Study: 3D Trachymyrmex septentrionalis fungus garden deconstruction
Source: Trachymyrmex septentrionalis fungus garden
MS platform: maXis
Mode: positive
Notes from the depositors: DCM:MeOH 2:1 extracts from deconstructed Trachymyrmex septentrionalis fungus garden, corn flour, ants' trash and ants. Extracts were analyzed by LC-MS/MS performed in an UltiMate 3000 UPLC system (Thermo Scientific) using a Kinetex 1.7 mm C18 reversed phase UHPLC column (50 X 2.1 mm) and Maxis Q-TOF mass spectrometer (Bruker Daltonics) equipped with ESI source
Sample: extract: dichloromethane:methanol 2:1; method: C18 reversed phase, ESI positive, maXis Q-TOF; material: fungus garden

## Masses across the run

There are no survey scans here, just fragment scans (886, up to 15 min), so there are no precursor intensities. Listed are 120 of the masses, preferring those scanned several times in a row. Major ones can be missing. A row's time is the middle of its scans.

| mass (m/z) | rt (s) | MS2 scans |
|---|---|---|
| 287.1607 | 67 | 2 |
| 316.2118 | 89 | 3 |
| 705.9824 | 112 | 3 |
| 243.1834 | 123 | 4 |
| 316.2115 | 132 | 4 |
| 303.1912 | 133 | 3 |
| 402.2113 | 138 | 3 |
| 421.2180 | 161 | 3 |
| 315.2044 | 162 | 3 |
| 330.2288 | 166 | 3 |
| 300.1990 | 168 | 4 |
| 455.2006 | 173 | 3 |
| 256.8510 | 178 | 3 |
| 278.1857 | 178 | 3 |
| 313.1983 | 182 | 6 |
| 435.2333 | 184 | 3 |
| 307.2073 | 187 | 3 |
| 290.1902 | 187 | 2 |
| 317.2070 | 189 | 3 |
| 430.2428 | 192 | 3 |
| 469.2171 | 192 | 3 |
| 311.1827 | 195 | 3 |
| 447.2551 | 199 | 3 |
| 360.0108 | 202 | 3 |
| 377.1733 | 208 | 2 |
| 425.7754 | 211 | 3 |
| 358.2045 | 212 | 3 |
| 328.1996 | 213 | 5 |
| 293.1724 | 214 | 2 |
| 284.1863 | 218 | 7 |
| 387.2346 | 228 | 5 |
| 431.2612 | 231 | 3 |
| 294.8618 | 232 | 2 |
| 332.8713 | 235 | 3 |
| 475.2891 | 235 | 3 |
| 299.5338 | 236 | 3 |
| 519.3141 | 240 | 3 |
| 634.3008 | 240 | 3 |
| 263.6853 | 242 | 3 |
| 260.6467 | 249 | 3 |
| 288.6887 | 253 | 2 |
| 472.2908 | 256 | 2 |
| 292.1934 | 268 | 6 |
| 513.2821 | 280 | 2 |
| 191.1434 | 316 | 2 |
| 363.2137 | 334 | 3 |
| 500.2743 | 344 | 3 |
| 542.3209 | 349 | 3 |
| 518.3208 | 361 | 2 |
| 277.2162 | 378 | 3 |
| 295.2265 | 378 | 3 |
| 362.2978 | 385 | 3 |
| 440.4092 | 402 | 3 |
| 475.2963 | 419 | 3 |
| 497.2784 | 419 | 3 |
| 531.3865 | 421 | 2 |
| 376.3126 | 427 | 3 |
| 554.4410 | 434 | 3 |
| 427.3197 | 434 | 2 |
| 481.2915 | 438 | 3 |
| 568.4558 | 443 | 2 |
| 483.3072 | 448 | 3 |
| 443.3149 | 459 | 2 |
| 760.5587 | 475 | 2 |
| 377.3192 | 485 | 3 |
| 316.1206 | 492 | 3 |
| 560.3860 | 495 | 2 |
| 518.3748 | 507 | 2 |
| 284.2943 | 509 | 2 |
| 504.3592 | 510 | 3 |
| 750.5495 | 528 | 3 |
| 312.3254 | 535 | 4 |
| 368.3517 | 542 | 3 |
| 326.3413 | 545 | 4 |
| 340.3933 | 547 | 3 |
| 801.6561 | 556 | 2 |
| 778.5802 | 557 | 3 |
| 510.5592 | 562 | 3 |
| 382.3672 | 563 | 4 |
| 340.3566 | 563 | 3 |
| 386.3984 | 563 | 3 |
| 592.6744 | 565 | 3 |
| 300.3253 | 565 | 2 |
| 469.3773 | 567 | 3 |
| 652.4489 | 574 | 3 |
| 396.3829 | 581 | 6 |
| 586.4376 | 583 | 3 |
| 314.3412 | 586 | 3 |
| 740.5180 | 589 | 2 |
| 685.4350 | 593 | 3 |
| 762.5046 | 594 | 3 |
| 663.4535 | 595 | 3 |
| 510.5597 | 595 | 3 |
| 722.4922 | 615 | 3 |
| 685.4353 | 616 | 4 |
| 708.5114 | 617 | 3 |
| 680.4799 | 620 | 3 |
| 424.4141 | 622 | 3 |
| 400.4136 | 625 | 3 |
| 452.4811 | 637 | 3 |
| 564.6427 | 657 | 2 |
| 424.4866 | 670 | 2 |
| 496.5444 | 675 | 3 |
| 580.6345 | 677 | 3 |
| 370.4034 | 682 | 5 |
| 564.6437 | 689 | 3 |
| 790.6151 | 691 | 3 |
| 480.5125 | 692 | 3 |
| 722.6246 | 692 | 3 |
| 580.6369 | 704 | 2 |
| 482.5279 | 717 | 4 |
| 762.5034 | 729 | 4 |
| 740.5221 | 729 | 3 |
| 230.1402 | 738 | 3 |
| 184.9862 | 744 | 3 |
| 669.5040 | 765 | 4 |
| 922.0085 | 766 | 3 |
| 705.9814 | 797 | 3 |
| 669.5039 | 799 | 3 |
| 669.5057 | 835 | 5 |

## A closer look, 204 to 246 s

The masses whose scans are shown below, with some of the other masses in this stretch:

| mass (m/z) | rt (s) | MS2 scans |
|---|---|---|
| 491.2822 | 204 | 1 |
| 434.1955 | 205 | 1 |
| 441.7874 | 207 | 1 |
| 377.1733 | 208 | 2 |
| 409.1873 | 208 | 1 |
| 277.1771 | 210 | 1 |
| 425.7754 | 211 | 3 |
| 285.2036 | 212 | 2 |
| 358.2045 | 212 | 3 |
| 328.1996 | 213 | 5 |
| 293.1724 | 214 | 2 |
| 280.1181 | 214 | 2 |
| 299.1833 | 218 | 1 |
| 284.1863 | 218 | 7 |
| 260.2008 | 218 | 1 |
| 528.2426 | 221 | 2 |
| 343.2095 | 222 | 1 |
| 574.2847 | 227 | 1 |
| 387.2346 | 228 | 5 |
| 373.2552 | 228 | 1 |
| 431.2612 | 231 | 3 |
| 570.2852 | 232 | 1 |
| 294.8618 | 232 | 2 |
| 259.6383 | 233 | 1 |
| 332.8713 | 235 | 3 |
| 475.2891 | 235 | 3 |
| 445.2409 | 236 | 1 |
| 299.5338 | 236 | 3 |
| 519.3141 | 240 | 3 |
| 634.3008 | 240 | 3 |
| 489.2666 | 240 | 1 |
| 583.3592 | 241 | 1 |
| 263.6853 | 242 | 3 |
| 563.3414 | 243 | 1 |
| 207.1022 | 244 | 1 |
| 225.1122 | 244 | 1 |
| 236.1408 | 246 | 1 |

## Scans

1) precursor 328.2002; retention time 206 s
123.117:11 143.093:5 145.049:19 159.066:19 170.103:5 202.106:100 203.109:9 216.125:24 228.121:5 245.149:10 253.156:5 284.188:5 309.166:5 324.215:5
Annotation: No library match. Formula: undetermined. By mass alone: 123.117 C9H15+.

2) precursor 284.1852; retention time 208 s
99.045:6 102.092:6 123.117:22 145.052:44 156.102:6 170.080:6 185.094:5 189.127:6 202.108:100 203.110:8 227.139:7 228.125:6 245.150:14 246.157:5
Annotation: Best ion formula, uncertain: C15H26NO4+. (p = 0.84).
Peak assignments:
  228.125 C11H18NO4+
  202.108 C9H16NO4+
  189.127 C13H17O+
  156.102 C8H14NO2+
  145.052 C9H7NO+•
  123.117 C9H15+
  102.092 C5H12NO+
  99.045 C5H7O2+

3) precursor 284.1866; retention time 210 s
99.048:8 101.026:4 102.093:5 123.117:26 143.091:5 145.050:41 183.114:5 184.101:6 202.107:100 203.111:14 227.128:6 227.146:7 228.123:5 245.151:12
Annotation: Composition C15H26NO4+; not identified further. This scan alone may not settle the call. (p = 0.91).
Peak assignments:
  228.123 C11H18NO4+
  227.128 C12H19O4+
  202.107 C9H16NO4+
  145.050 C6H9O4+
  123.117 C9H15+

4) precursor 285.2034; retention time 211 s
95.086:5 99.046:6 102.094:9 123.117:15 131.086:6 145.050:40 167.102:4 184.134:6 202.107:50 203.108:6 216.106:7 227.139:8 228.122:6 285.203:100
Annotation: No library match. Formula: undetermined.

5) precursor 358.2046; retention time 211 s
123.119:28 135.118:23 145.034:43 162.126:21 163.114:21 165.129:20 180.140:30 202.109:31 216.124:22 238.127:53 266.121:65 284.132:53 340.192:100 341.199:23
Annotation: C18H32NO4S+; most likely C18H31NO4S as [M+H]+. No structure assigned. (p = 0.88).
Peak assignments:
  284.132 C14H22NO3S+
  238.127 C13H20NOS+
  216.124 C10H18NO4+
  202.109 C9H16NO4+
  180.140 C11H18NO+
  165.129 C11H17O+
  135.118 C10H15+

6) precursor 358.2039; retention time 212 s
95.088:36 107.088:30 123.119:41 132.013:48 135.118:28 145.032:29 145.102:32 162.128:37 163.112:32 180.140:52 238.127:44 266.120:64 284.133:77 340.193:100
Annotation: C18H32NO4S+; most likely C18H31NO4S as [M+H]+. No structure assigned. (p = 0.90).
Peak assignments:
  340.193 C18H30NO3S+
  284.133 C14H22NO3S+
  238.127 C13H20NOS+
  163.112 C11H15O+
  162.128 C11H16N+
  145.102 C11H13+
  145.032 C6H9O2S+
  135.118 C10H15+

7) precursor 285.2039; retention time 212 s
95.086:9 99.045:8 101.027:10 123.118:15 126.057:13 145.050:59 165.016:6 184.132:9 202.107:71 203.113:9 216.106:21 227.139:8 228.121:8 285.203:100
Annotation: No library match. Formula: undetermined.

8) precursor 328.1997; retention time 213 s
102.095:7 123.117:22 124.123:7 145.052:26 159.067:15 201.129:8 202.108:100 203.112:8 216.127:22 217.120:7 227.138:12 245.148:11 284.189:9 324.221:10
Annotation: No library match. Formula: undetermined. By mass alone: 123.117 C9H15+.

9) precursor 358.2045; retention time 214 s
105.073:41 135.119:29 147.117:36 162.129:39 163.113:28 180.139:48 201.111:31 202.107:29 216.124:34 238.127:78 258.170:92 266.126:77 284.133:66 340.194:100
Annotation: C18H32NO4S+; most likely C18H31NO4S as [M+H]+. No structure assigned. This scan alone may not settle the call. (p = 0.83).
Peak assignments:
  340.194 C18H30NO3S+
  284.133 C14H22NO3S+
  258.170 C13H24NO4+
  238.127 C13H20NOS+
  216.124 C10H18NO4+
  202.107 C9H16NO4+
  180.139 C11H18NO+
  163.113 C11H15O+
  147.117 C11H15+
  105.073 C5H13S+

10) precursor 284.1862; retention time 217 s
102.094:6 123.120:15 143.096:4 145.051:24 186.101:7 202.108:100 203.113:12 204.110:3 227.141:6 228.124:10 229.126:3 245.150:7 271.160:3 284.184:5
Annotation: Best ion formula, uncertain: C15H26NO4+. This scan alone may not settle the call. (p = 0.81).
Peak assignments:
  284.184 precursor
  228.124 C11H18NO4+
  202.108 C9H16NO4+

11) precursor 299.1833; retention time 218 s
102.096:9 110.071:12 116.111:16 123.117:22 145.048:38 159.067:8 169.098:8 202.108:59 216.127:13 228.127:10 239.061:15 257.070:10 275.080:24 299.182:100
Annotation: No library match. Formula: undetermined. By mass alone: 123.117 C9H15+.

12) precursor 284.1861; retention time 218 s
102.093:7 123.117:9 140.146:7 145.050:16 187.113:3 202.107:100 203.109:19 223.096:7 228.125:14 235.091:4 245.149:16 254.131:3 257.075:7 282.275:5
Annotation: Best ion formula, uncertain: C15H26NO4+. This scan alone may not settle the call. (p = 0.76).
Peak assignments:
  228.125 C11H18NO4+
  202.107 C9H16NO4+
  145.050 C6H9O4+
  123.117 C9H15+

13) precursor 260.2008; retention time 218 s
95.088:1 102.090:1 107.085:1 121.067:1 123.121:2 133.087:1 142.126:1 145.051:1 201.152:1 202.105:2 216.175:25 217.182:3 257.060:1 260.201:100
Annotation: C17H26NO+; most likely C17H25NO as [M+H]+. No structure assigned. This scan alone may not settle the call. (p = 0.84).
Peak assignments:
  260.201 precursor
  216.175 C15H22N+

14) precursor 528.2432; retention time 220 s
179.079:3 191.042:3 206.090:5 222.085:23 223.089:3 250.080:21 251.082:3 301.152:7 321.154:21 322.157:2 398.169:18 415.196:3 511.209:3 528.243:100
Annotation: C24H35N5NaO7+; most likely C24H35N5O7 as [M+Na]+. No structure assigned. (p = 0.90). Likely class: Carboxylic acids and derivatives.
Peak assignments:
  528.243 precursor
  321.154 C13H22N4NaO4+
  191.042 C4H7N4O5+
  179.079 C7H12N2NaO2+

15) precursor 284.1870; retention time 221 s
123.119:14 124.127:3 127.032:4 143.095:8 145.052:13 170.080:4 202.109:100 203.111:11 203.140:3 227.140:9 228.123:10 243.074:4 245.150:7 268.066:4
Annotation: Best ion formula, uncertain: C15H26NO4+. This scan alone may not settle the call. (p = 0.77).
Peak assignments:
  228.123 C11H18NO4+
  202.109 C9H16NO4+

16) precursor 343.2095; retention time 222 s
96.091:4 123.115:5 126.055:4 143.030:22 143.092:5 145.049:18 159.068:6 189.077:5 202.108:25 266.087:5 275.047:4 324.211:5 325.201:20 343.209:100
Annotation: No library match. Formula: undetermined. Neutral losses: H2O to 325.201. By mass alone: 143.092 C5H11N4O+.

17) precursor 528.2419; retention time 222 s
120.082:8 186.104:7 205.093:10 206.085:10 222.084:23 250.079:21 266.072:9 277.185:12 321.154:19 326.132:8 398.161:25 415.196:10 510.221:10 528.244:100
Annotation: C24H35N5NaO7+; most likely C24H35N5O7 as [M+Na]+. No structure assigned. (p = 0.85). Likely class: Carboxylic acids and derivatives. This scan alone may not settle the call.
Peak assignments:
  528.244 precursor
  415.196 C19H28N4NaO5+
  321.154 C13H22N4NaO4+
  277.185 C20H23N+•
  250.079 C6H12N5O6+
  206.085 C14H10N2+•
  186.104 C11H12N3+

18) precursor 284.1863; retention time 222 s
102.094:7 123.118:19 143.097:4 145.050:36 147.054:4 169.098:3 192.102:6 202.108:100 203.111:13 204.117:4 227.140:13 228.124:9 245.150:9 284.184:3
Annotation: Best ion formula, uncertain: C15H26NO4+. This scan alone may not settle the call. (p = 0.86).
Peak assignments:
  284.184 precursor
  228.124 C11H18NO4+
  202.108 C9H16NO4+
  145.050 C6H9O4+
  123.118 C9H15+

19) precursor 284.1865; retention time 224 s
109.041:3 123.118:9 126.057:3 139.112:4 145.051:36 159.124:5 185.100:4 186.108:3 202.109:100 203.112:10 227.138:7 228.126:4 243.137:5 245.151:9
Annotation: Composition C15H26NO4+; not identified further. This scan alone may not settle the call. (p = 0.92).
Peak assignments:
  202.109 C9H16NO4+
  145.051 C6H9O4+
  139.112 C9H15O+
  123.118 C9H15+

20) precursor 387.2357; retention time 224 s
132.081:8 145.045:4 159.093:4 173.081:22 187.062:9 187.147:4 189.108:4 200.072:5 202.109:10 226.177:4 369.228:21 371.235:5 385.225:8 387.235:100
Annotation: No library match. Formula: undetermined. Neutral losses: H2O to 369.228. By mass alone: 132.081 C9H10N+.

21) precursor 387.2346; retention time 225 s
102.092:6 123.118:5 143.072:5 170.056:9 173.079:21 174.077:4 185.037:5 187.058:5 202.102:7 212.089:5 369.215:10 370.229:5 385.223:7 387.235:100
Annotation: Composition C18H36NaO7+; not identified further. This scan alone may not settle the call.

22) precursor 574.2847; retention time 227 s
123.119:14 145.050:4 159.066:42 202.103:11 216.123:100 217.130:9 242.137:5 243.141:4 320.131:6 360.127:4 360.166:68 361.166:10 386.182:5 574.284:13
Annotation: Best ion formula, uncertain: C27H44NO12+. (p = 0.78).
Peak assignments:
  574.284 precursor
  386.182 C18H28NO8+
  360.166 C16H26NO8+
  216.123 C10H18NO4+
  159.066 C7H11O4+
  145.050 C6H9O4+

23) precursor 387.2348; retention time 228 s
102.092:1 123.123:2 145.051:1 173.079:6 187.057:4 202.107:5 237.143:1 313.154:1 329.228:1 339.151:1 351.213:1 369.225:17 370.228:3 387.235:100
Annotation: C18H36NaO7+; most likely C18H36O7 as [M+Na]+. No structure assigned. (p = 0.93). Likely class: Fatty Acyls. This scan alone may not settle the call.
Peak assignments:
  387.235 precursor
  369.225 C18H34NaO6+
  173.079 C6H14NaO4+
  145.051 C6H9O4+
Structure candidates for C18H36O7 [M+Na]+, most likely first:
  [(2R,3R,4R,5S)-2,3,4,5,6-pentahydroxyhexyl] dodecanoate, CCCCCCCCCCCC(=O)OCC(O)C(O)C(O)C(O)CO, p=0.14
  CCCCCCCCCCCC(=O)OC(CO)C(O)C(O)C(O)CO, p=0.13
  CCCCCCCCCCCC(=O)OC(C(O)CO)C(O)C(O)CO, p=0.05
  not listed, p=0.68

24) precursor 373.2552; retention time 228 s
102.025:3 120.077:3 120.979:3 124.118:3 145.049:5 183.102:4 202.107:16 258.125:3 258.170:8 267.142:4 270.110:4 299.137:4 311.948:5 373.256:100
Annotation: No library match. Formula: undetermined.

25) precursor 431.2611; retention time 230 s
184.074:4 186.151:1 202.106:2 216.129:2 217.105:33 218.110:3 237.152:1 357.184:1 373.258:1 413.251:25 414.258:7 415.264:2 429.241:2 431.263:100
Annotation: C20H40NaO8+; most likely C20H40O8 as [M+Na]+. No structure assigned. This scan alone may not settle the call. (p = 0.76).
Peak assignments:
  431.263 precursor
  413.251 C20H38NaO7+
  217.105 C8H18NaO5+

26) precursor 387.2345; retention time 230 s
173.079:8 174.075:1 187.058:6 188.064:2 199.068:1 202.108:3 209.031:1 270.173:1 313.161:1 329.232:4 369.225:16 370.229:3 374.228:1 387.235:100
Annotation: Best ion formula, uncertain: C18H36NaO7+. (p = 0.58).
Peak assignments:
  387.235 precursor
  369.225 C18H34NaO6+
  187.058 C6H12NaO5+
  173.079 C6H14NaO4+
Structure candidates for C18H36O7 [M+Na]+, most likely first:
  [(2R,3R,4R,5S)-2,3,4,5,6-pentahydroxyhexyl] dodecanoate, CCCCCCCCCCCC(=O)OCC(O)C(O)C(O)C(O)CO, p=0.18
  not listed, p=0.82

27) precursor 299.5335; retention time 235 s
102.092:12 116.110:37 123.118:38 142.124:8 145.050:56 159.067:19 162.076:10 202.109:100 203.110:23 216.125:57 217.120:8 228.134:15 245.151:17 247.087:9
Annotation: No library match. Formula: undetermined.

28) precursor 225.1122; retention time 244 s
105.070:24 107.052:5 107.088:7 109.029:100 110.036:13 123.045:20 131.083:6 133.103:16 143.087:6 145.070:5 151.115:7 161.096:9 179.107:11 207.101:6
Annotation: C12H17O4+; most likely C12H16O4 as [M+H]+. No structure assigned. (p = 0.92).
Peak assignments:
  207.101 C12H15O3+
  179.107 C11H15O2+
  161.096 C11H13O+
  133.103 C10H13+
  123.045 C7H7O2+
  110.036 C6H6O2+•
  109.029 C6H5O2+
  105.070 C8H9+

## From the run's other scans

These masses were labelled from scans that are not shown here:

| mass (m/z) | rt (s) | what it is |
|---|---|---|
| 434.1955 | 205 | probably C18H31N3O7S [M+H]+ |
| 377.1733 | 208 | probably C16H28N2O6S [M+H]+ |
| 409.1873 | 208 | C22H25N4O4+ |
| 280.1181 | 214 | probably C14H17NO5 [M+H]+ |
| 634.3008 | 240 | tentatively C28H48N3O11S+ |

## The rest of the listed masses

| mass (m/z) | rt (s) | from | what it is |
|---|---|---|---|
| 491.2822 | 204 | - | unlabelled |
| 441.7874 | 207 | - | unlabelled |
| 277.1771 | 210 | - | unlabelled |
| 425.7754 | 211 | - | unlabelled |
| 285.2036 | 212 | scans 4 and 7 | unlabelled |
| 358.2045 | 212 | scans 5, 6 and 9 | probably C18H31NO4S [M+H]+ |
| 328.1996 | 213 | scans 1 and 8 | unlabelled |
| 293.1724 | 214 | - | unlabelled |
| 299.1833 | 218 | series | likely a PEG-type polymer or detergent, in a series 44.026 Da apart in neutral mass |
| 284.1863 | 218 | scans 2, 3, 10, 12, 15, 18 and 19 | tentatively C15H26NO4+ |
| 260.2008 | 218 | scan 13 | probably C17H25NO [M+H]+ |
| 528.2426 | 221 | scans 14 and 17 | probably C24H35N5O7 [M+Na]+ |
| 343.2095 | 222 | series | likely a PEG-type polymer or detergent, in a series 44.026 Da apart in neutral mass |
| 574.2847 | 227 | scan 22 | tentatively C27H44NO12+ |
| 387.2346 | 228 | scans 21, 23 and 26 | probably C18H36O7 [M+Na]+, in a PEG-type series, so probably a contaminant |
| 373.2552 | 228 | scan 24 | unlabelled |
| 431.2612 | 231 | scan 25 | probably C20H40O8 [M+Na]+, in a PEG-type series, so probably a contaminant |
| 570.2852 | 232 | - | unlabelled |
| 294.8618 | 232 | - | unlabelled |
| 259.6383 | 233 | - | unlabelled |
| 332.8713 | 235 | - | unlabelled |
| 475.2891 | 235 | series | likely a PEG-type polymer or detergent, in a series 44.026 Da apart in neutral mass |
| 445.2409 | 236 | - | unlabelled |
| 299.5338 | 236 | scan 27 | unlabelled |
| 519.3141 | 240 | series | likely a PEG-type polymer or detergent, in a series 44.026 Da apart in neutral mass |
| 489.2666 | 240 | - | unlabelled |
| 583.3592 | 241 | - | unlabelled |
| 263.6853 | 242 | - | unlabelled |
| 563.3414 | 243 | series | likely a PEG-type polymer or detergent, in a series 44.026 Da apart in neutral mass |
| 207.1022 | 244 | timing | probably [M+H-H2O]+ of the molecule that gives 225.1122 (C12H16O4) |
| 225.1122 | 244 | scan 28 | probably C12H16O4 [M+H]+ |
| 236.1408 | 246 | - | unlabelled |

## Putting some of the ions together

- At 244 s, 2 masses probably come from one molecule, C12H16O4: 225.1122 [M+H]+ and 207.1022 [M+H-H2O]+.